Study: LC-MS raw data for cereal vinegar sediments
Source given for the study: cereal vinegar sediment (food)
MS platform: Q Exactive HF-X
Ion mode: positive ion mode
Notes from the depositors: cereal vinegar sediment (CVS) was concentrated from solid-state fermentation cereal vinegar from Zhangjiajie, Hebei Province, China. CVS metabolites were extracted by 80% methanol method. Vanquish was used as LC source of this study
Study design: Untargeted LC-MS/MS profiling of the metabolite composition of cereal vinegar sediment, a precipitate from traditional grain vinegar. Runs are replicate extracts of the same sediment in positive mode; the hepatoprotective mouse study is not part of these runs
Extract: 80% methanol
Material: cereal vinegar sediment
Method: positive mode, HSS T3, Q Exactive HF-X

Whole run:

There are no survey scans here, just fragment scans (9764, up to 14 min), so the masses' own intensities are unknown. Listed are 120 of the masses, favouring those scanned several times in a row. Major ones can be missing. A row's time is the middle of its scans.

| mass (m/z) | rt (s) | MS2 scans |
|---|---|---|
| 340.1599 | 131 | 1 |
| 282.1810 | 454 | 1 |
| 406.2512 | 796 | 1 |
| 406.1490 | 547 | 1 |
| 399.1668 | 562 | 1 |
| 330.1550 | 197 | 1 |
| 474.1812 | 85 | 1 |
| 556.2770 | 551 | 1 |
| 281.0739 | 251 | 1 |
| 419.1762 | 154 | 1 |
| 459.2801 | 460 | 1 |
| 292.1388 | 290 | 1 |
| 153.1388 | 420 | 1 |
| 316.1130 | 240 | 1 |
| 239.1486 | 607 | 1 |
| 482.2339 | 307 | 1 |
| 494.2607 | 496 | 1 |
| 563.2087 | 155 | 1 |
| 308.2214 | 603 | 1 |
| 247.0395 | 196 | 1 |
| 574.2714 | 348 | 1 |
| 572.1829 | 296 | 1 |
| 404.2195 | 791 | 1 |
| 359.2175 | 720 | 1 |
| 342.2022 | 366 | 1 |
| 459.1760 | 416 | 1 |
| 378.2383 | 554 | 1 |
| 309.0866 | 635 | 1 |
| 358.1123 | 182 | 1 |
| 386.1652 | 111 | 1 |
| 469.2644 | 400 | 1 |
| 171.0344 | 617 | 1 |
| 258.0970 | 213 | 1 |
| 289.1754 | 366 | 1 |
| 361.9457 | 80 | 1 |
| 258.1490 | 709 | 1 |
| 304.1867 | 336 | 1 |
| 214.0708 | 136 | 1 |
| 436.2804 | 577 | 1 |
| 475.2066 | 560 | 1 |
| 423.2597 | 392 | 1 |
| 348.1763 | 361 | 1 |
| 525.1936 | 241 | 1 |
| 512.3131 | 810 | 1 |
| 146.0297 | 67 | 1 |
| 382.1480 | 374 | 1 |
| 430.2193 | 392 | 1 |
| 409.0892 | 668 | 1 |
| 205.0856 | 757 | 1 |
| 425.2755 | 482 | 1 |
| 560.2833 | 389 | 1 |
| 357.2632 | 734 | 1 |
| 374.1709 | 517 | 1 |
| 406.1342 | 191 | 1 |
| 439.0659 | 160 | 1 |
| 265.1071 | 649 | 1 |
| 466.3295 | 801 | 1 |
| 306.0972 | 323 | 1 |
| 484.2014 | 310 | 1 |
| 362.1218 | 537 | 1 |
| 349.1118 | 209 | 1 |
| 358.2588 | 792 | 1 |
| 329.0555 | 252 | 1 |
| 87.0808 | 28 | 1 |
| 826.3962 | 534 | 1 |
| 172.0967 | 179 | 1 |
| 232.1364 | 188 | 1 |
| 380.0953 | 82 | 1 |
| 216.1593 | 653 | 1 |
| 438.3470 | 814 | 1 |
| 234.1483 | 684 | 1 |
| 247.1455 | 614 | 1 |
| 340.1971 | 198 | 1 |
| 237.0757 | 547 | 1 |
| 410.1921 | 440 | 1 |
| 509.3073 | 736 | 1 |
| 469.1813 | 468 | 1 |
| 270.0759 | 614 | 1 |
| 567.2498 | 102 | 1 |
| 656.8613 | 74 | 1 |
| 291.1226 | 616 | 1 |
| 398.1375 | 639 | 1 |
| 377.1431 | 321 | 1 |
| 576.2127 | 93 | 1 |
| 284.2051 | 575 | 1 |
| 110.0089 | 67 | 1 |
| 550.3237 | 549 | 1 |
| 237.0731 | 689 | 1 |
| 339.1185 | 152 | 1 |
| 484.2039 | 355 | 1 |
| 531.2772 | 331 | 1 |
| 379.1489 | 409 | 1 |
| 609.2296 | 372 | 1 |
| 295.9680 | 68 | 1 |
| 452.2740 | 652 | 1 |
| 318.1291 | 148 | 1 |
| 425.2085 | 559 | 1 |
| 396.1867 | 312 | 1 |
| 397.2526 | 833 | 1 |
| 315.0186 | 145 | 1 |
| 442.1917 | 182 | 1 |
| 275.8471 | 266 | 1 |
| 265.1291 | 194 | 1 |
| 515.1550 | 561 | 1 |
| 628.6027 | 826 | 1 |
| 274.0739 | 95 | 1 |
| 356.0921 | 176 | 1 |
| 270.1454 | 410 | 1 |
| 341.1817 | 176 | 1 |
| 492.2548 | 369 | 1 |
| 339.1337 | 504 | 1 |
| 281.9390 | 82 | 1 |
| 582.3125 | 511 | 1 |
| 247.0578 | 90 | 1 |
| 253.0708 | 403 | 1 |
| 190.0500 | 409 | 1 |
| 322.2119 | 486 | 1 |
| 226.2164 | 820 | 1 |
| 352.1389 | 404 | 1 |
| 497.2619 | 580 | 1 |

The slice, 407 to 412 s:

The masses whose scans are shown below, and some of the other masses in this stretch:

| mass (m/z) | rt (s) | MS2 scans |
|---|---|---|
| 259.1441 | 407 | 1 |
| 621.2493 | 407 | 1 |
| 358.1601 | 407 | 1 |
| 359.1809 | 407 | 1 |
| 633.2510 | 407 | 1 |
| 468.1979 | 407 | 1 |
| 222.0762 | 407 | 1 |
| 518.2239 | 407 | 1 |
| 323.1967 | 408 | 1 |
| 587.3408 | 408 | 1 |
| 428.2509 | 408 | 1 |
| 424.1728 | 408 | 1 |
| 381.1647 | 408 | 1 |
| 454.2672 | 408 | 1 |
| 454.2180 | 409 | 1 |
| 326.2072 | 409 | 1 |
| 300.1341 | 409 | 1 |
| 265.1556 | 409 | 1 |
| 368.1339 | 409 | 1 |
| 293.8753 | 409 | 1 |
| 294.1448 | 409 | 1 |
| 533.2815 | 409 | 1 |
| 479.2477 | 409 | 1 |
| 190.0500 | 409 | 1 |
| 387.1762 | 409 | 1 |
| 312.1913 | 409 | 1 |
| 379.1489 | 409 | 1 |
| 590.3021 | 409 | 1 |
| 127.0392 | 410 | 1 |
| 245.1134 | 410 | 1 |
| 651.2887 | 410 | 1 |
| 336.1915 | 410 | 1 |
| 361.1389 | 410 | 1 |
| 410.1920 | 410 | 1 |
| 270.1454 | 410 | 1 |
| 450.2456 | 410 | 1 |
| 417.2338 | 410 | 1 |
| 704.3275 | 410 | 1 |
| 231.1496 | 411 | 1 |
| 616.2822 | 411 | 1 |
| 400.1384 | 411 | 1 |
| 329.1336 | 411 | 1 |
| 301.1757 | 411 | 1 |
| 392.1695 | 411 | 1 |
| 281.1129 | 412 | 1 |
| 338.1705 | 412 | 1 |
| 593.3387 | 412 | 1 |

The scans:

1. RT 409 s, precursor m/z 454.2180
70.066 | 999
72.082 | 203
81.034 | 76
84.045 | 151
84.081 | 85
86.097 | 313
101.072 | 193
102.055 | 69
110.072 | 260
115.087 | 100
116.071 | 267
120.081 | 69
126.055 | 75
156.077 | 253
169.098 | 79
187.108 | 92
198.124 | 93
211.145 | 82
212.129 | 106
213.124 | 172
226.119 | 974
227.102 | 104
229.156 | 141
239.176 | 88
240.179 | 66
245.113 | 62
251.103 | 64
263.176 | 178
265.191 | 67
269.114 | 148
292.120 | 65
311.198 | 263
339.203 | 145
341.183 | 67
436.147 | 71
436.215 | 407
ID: Ion formula probably C21H32N3O8+. This ion alone may not settle the call.
Peak assignments: 311.198 = C16H27N2O4+; 292.120 = C15H18NO5+; 269.114 = C12H17N2O5+; 263.176 = C15H23N2O2+; 251.103 = C12H15N2O4+; 245.113 = C10H17N2O5+; 239.176 = C13H23N2O2+; 229.156 = C11H21N2O3+; 226.119 = C10H16N3O3+; 213.124 = C10H17N2O3+; 212.129 = C11H18NO3+; 211.145 = C11H19N2O2+; 198.124 = C9H16N3O2+; 187.108 = C8H15N2O3+; 169.098 = C8H13N2O2+; 156.077 = C6H10N3O2+; 126.055 = C6H8NO2+; 120.081 = C8H10N+; 116.071 = C5H10NO2+; 115.087 = C5H11N2O+; 110.072 = C5H8N3+; 102.055 = C4H8NO2+; 101.072 = C4H9N2O+; 86.097 = C5H12N+; 84.081 = C5H10N+; 84.045 = C4H6NO+; 81.034 = C5H5O+; 72.082 = C4H10N+; 70.066 = C4H8N+

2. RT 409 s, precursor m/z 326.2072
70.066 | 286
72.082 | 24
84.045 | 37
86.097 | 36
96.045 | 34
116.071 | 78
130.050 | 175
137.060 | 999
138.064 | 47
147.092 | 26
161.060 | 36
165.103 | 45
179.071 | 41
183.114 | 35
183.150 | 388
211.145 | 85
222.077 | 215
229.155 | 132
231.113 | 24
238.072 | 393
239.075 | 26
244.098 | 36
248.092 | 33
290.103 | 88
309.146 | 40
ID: Ion C16H28N3O4+, likely [M+H]+ of C16H27N3O4; structure open.
Peak assignments: 229.155 = C11H21N2O3+ (C5H7NO lost); 211.145 = C11H19N2O2+; 183.150 = C10H19N2O+; 179.071 = C10H11O3+; 165.103 = C9H13N2O+; 137.060 = C8H9O2+; 130.050 = C5H8NO3+; 116.071 = C5H10NO2+; 70.066 = C4H8N+

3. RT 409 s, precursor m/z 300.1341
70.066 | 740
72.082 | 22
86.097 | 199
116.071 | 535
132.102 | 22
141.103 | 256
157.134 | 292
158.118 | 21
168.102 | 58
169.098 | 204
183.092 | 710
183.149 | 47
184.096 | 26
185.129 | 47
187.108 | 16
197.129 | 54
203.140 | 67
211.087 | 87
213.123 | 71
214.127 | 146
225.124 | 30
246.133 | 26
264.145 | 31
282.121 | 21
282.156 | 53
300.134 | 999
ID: Ion formula probably C16H18N3O3+.
Peak assignments: 300.134 = C16H18N3O3+ precursor; 211.087 = C13H11N2O+ (C3H7NO2 lost); 183.092 = C12H11N2+; 169.098 = C8H13N2O2+; 168.102 = C9H14NO2+; 141.103 = C7H13N2O+; 116.071 = C5H10NO2+; 86.097 = C5H12N+; 70.066 = C4H8N+

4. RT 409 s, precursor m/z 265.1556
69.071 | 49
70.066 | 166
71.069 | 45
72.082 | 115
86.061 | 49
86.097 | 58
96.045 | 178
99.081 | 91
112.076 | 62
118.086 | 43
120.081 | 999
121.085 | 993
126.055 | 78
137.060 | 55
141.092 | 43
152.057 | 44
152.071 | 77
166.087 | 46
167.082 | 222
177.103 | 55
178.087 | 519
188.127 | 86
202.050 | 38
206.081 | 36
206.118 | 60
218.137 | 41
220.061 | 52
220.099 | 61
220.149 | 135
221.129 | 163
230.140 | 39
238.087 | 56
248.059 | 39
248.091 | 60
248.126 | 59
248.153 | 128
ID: Ion C14H21N2O3+, likely [M+H]+ of C14H20N2O3; structure open.
Peak assignments: 248.153 = C14H20N2O2+•; 221.129 = C12H17N2O2+ (C2H4O lost); 206.118 = C12H16NO2+ (C2H5NO lost); 178.087 = C10H12NO2+ (C4H9NO lost); 177.103 = C10H13N2O+ (C4H8O2 lost); 167.082 = C8H11N2O2+ (C6H10O lost); 166.087 = C9H12NO2+ (C5H9NO lost); 152.071 = C8H10NO2+; 141.092 = C8H13O2+; 137.060 = C8H9O2+; 126.055 = C6H8NO2+; 120.081 = C8H10N+; 118.086 = C5H12NO2+; 112.076 = C6H10NO+; 99.081 = C6H11O+; 96.045 = C5H6NO+; 86.097 = C5H12N+; 86.061 = C4H8NO+; 72.082 = C4H10N+; 70.066 = C4H8N+; 69.071 = C5H9+

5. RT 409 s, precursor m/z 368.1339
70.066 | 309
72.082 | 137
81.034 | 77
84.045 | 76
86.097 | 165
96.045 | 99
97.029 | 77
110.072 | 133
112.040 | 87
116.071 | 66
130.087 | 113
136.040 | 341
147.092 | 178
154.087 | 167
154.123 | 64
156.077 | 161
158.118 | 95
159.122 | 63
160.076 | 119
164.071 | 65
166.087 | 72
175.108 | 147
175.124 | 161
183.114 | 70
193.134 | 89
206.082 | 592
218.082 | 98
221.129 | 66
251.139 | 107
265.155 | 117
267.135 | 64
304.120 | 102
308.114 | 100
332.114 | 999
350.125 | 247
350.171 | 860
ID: Ion formula C17H22NO8+; adduct and structure open.
Peak assignments: 350.125 = C17H20NO7+ (H2O lost); 332.114 = C17H18NO6+ (2 H2O lost); 308.114 = C15H18NO6+ (C2H4O2 lost); 304.120 = C16H18NO5+ (CH2O2 + H2O lost); 218.082 = C12H12NO3+; 206.082 = C11H12NO3+; 166.087 = C9H12NO2+; 164.071 = C9H10NO2+; 160.076 = C10H10NO+; 158.118 = C8H16NO2+; 154.123 = C9H16NO+; 154.087 = C8H12NO2+; 136.040 = C7H6NO2+; 130.087 = C6H12NO2+; 116.071 = C5H10NO2+; 112.040 = C5H6NO2+; 97.029 = C5H5O2+; 96.045 = C5H6NO+; 86.097 = C5H12N+; 84.045 = C4H6NO+; 81.034 = C5H5O+; 72.082 = C4H10N+; 70.066 = C4H8N+

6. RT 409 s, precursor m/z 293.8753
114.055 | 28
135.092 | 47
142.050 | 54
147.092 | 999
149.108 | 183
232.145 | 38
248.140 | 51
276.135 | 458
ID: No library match. No formula scored well.

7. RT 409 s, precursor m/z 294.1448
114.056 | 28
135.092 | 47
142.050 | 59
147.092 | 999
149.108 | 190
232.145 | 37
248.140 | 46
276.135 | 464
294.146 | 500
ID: Ion formula C14H20N3O4+; adduct and structure open. Likely class: Carboxylic acids and derivatives.
Peak assignments: 294.146 = C14H20N3O4+ precursor; 276.135 = C14H18N3O3+ (H2O lost); 248.140 = C13H18N3O2+ (CH2O2 lost); 149.108 = C9H13N2+; 147.092 = C9H11N2+; 142.050 = C6H8NO3+; 135.092 = C8H11N2+

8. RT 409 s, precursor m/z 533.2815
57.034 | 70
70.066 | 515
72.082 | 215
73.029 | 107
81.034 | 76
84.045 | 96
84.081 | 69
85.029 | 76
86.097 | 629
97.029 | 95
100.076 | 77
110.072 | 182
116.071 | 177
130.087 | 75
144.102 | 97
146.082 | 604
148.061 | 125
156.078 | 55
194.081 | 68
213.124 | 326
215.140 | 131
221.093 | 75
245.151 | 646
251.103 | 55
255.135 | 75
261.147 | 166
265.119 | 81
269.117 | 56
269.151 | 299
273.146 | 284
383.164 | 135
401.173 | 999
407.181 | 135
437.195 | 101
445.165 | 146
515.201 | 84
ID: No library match. Candidate ion formulas, none certain: C23H41N4O10+ 0.19. By mass alone: 156.078 C6H10N3O2+, 146.082 C6H12NO3+, 144.102 C7H14NO2+, 130.087 C6H12NO2+, 116.071 C5H10NO2+, 110.072 C5H8N3+, 100.076 C5H10NO+, 97.029 C5H5O2+, 86.097 C5H12N+, 85.029 C4H5O2+, 84.081 C5H10N+, 84.045 C4H6NO+, 81.034 C5H5O+, 73.029 C3H5O2+, 72.082 C4H10N+, 70.066 C4H8N+. Often a marker: 110.072 (histidine immonium), 86.097 (leucine or isoleucine immonium), 70.066 (proline immonium); isomers are possible.

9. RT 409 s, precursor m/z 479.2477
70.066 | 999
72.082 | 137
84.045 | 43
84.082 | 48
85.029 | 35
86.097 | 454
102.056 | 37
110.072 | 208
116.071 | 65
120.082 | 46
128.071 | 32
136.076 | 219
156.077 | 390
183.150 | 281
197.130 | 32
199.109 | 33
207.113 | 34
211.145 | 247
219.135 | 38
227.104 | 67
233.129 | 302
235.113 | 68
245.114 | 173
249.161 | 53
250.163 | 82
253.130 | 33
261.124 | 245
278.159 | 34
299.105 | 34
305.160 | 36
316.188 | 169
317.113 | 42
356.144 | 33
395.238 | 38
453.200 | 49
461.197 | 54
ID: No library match. No formula scored well. By mass alone: 156.077 C6H10N3O2+, 136.076 C8H10NO+, 116.071 C5H10NO2+, 110.072 C5H8N3+, 86.097 C5H12N+, 72.082 C4H10N+, 70.066 C4H8N+. Often a marker: 136.076 (tyrosine immonium), 110.072 (histidine immonium), 86.097 (leucine or isoleucine immonium); isomers are possible.

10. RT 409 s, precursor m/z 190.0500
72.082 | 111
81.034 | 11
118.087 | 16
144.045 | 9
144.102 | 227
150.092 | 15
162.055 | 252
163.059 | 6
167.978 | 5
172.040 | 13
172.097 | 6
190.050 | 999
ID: Ion C10H8NO3+, likely [M+H]+ of C10H7NO3; structure open.

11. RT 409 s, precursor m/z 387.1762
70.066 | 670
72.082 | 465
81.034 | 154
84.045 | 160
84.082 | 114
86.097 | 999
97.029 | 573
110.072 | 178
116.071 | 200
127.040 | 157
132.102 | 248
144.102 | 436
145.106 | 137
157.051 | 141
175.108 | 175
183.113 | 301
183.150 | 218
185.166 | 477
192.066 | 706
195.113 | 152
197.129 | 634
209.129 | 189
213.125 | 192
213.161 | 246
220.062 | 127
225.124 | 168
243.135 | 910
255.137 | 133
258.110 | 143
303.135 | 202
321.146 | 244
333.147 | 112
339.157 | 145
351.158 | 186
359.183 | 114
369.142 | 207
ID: Ion formula probably C17H27N2O8+. This ion alone may not settle the call.
Peak assignments: 369.142 = C17H23NO8+•; 359.183 = C16H27N2O7+ (CO lost); 339.157 = C16H23N2O6+ (CH4O2 lost); 333.147 = C17H21N2O5+ (3 H2O lost); 321.146 = C16H21N2O5+; 303.135 = C16H19N2O4+; 258.110 = C12H18O6+•; 243.135 = C11H19N2O4+; 225.124 = C11H17N2O3+; 213.161 = C11H21N2O2+; 213.125 = C10H17N2O3+; 209.129 = C11H17N2O2+; 197.129 = C10H17N2O2+; 195.113 = C10H15N2O2+; 192.066 = C10H10NO3+; 185.166 = C10H21N2O+; 183.150 = C10H19N2O+; 183.113 = C9H15N2O2+; 175.108 = C7H15N2O3+; 157.051 = C7H9O4+; 144.102 = C7H14NO2+; 132.102 = C6H14NO2+; 127.040 = C6H7O3+; 116.071 = C5H10NO2+; 97.029 = C5H5O2+; 86.097 = C5H12N+; 84.082 = C5H10N+; 84.045 = C4H6NO+; 81.034 = C5H5O+; 72.082 = C4H10N+; 70.066 = C4H8N+

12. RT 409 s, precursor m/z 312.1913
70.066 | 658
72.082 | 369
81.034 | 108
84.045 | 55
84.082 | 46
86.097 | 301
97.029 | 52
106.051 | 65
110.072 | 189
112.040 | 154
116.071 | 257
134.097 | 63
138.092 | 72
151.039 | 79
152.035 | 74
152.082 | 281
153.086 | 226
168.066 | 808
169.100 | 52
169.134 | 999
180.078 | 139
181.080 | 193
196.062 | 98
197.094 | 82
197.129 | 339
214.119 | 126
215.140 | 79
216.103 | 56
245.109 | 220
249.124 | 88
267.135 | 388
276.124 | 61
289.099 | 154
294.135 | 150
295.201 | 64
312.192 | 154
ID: Ion C15H26N3O4+, likely [M+H]+ of C15H25N3O4; structure open.
Peak assignments: 312.192 = C15H26N3O4+ precursor; 267.135 = C13H19N2O4+ (C2H7N lost); 249.124 = C13H17N2O3+; 216.103 = C13H14NO2+; 215.140 = C10H19N2O3+ (C5H7NO lost); 214.119 = C9H16N3O3+ (C6H10O lost); 197.129 = C10H17N2O2+; 196.062 = C9H10NO4+; 180.078 = C8H10N3O2+; 169.134 = C9H17N2O+; 168.066 = C8H10NO3+; 152.082 = C7H10N3O+; 152.035 = C7H6NO3+; 151.039 = C8H7O3+; 138.092 = C8H12NO+; 134.097 = C9H12N+; 116.071 = C5H10NO2+; 112.040 = C5H6NO2+; 110.072 = C5H8N3+; 106.051 = C3H8NO3+; 97.029 = C5H5O2+; 86.097 = C5H12N+; 84.082 = C5H10N+; 84.045 = C4H6NO+; 81.034 = C5H5O+; 72.082 = C4H10N+; 70.066 = C4H8N+

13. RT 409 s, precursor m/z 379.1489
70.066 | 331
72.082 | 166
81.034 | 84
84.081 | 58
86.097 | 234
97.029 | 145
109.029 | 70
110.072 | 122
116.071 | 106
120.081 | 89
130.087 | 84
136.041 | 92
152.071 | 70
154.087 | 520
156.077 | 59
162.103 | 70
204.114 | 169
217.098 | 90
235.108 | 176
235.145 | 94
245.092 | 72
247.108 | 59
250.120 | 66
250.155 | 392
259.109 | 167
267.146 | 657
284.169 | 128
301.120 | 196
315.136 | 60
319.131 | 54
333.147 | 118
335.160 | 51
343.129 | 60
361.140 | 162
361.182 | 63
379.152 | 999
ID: Reads as metal adduct ion.

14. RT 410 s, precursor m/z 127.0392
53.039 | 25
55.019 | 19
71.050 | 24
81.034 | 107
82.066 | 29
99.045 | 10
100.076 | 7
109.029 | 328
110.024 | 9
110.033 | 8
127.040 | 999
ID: Ion formula C6H7O3+; adduct and structure open.
Peak assignments: 127.040 = C6H7O3+ precursor; 109.029 = C6H5O2+ (H2O lost); 81.034 = C5H5O+ (CH2O2 lost); 71.050 = C4H7O+ (C2O2 lost); 55.019 = C3H3O+ (C3H4O2 lost); 53.039 = C4H5+ (C2H2O3 lost)

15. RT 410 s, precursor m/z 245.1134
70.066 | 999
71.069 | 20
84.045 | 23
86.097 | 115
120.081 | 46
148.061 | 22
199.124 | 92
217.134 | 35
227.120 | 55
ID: Ion formula C10H17N2O5+; adduct and structure open. Likely class: Carboxylic acids and derivatives. May be an in-source fragment.
Peak assignments: 120.081 = C8H10N+; 86.097 = C5H12N+; 70.066 = C4H8N+

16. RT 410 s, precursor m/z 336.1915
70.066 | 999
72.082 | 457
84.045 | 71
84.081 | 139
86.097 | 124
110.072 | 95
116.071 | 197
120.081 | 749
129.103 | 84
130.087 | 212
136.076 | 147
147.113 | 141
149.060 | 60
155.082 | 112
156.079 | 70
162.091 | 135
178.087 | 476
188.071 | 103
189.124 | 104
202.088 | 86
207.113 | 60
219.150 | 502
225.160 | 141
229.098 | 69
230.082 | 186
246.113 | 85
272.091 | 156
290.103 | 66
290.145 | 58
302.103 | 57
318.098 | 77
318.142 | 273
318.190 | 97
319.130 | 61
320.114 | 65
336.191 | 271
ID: Ion C17H26N3O4+, likely [M+H]+ of C17H25N3O4; structure open.
Peak assignments: 336.191 = C17H26N3O4+ precursor; 246.113 = C14H16NO3+ (C3H10N2O lost); 225.160 = C12H21N2O2+; 219.150 = C13H19N2O+; 202.088 = C12H12NO2+; 189.124 = C8H17N2O3+; 188.071 = C11H10NO2+; 178.087 = C10H12NO2+; 162.091 = C10H12NO+; 155.082 = C7H11N2O2+; 149.060 = C9H9O2+; 147.113 = C6H15N2O2+; 136.076 = C8H10NO+; 130.087 = C6H12NO2+; 129.103 = C6H13N2O+; 120.081 = C8H10N+; 116.071 = C5H10NO2+; 110.072 = C5H8N3+; 86.097 = C5H12N+; 84.081 = C5H10N+; 84.045 = C4H6NO+; 72.082 = C4H10N+; 70.066 = C4H8N+

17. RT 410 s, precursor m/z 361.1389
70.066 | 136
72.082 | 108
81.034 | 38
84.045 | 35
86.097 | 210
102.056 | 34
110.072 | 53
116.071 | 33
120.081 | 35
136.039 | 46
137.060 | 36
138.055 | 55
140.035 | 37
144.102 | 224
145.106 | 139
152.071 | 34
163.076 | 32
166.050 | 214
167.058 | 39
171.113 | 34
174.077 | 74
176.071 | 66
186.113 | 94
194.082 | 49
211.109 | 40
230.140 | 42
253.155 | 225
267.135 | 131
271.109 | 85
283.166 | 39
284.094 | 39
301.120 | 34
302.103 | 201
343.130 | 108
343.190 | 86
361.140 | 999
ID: Precursor ion composition C18H21N2O6+; no structure assigned.
Peak assignments: 361.140 = C18H21N2O6+ precursor; 343.130 = C18H19N2O5+ (H2O lost); 302.103 = C16H16NO5+ (C2H5NO lost); 301.120 = C16H17N2O4+ (C2H4O2 lost); 284.094 = C16H14NO4+ (C2H7NO2 lost); 271.109 = C15H15N2O3+ (C3H6O3 lost); 211.109 = C10H15N2O3+; 194.082 = C10H12NO3+; 186.113 = C9H16NO3+; 176.071 = C10H10NO2+; 174.077 = C7H12NO4+; 171.113 = C8H15N2O2+; 167.058 = C8H9NO3+•; 166.050 = C8H8NO3+; 163.076 = C10H11O2+; 152.071 = C8H10NO2+; 144.102 = C7H14NO2+; 140.035 = C6H6NO3+; 138.055 = C7H8NO2+; 137.060 = C8H9O2+; 136.039 = C7H6NO2+; 120.081 = C8H10N+; 116.071 = C5H10NO2+; 102.056 = C4H8NO2+; 86.097 = C5H12N+; 84.045 = C4H6NO+; 81.034 = C5H5O+; 72.082 = C4H10N+; 70.066 = C4H8N+

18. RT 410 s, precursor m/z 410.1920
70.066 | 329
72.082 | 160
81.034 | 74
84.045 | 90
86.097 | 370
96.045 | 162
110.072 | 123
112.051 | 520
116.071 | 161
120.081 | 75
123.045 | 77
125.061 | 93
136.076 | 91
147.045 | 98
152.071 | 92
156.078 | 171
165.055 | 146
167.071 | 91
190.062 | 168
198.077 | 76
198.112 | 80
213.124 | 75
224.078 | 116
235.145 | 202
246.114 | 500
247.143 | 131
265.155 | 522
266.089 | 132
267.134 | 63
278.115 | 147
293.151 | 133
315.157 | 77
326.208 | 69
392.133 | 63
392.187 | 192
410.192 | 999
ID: Ion formula probably C19H28N3O7+.
Peak assignments: 410.192 = C19H28N3O7+ precursor; 326.208 = C16H28N3O4+ (C3O3 lost); 315.157 = C14H23N2O6+ (C5H5NO lost); 293.151 = C15H21N2O4+; 278.115 = C13H16N3O4+; 265.155 = C14H21N2O3+; 246.114 = C14H16NO3+; 235.145 = C13H19N2O2+; 224.078 = C7H14NO7+; 213.124 = C10H17N2O3+; 198.077 = C9H12NO4+; 190.062 = C9H8N3O2+; 167.071 = C9H11O3+; 165.055 = C9H9O3+; 156.078 = C6H10N3O2+; 152.071 = C8H10NO2+; 147.045 = C9H7O2+; 136.076 = C8H10NO+; 125.061 = C7H9O2+; 123.045 = C7H7O2+; 120.081 = C8H10N+; 116.071 = C5H10NO2+; 112.051 = C4H6N3O+; 110.072 = C5H8N3+; 96.045 = C5H6NO+; 86.097 = C5H12N+; 84.045 = C4H6NO+; 81.034 = C5H5O+; 72.082 = C4H10N+; 70.066 = C4H8N+

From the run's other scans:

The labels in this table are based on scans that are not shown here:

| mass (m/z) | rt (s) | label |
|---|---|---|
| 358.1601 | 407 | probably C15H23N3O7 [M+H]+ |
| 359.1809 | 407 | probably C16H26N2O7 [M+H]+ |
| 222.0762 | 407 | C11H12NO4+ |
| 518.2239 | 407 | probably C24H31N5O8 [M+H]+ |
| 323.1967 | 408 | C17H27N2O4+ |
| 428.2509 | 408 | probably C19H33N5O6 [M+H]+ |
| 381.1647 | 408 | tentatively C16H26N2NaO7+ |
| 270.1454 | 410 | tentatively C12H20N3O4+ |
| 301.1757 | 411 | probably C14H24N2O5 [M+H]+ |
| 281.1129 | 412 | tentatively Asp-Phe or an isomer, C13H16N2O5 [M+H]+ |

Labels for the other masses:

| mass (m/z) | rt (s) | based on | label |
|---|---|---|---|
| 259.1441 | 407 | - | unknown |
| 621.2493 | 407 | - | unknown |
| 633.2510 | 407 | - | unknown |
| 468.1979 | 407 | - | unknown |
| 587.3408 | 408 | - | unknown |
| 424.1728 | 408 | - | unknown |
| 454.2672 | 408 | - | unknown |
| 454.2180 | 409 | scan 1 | tentatively C21H32N3O8+ |
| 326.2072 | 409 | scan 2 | probably C16H27N3O4 [M+H]+ |
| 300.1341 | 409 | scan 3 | tentatively C16H18N3O3+ |
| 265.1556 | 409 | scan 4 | probably C14H20N2O3 [M+H]+ |
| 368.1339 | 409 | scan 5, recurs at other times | C17H22NO8+ (perhaps background, or a peak's tail) |
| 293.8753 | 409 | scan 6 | unknown |
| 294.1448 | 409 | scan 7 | C14H20N3O4+ |
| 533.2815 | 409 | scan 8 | unknown |
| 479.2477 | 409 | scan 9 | unknown |
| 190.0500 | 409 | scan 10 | probably C10H7NO3 [M+H]+ |
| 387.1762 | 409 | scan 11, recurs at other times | tentatively C17H27N2O8+ (perhaps background, or a peak's tail) |
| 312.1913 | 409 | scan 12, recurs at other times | probably C15H25N3O4 [M+H]+ (perhaps background, or a peak's tail) |
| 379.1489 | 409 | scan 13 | probably a metal adduct ion |
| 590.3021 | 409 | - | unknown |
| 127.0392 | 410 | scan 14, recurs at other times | C6H7O3+ (perhaps background, or a peak's tail) |
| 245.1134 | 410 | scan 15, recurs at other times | C10H17N2O5+ (perhaps background, or a peak's tail) |
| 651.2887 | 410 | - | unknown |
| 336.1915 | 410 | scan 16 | probably C17H25N3O4 [M+H]+ |
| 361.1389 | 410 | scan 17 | C18H21N2O6+ |
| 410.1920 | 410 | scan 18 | tentatively C19H28N3O7+ |
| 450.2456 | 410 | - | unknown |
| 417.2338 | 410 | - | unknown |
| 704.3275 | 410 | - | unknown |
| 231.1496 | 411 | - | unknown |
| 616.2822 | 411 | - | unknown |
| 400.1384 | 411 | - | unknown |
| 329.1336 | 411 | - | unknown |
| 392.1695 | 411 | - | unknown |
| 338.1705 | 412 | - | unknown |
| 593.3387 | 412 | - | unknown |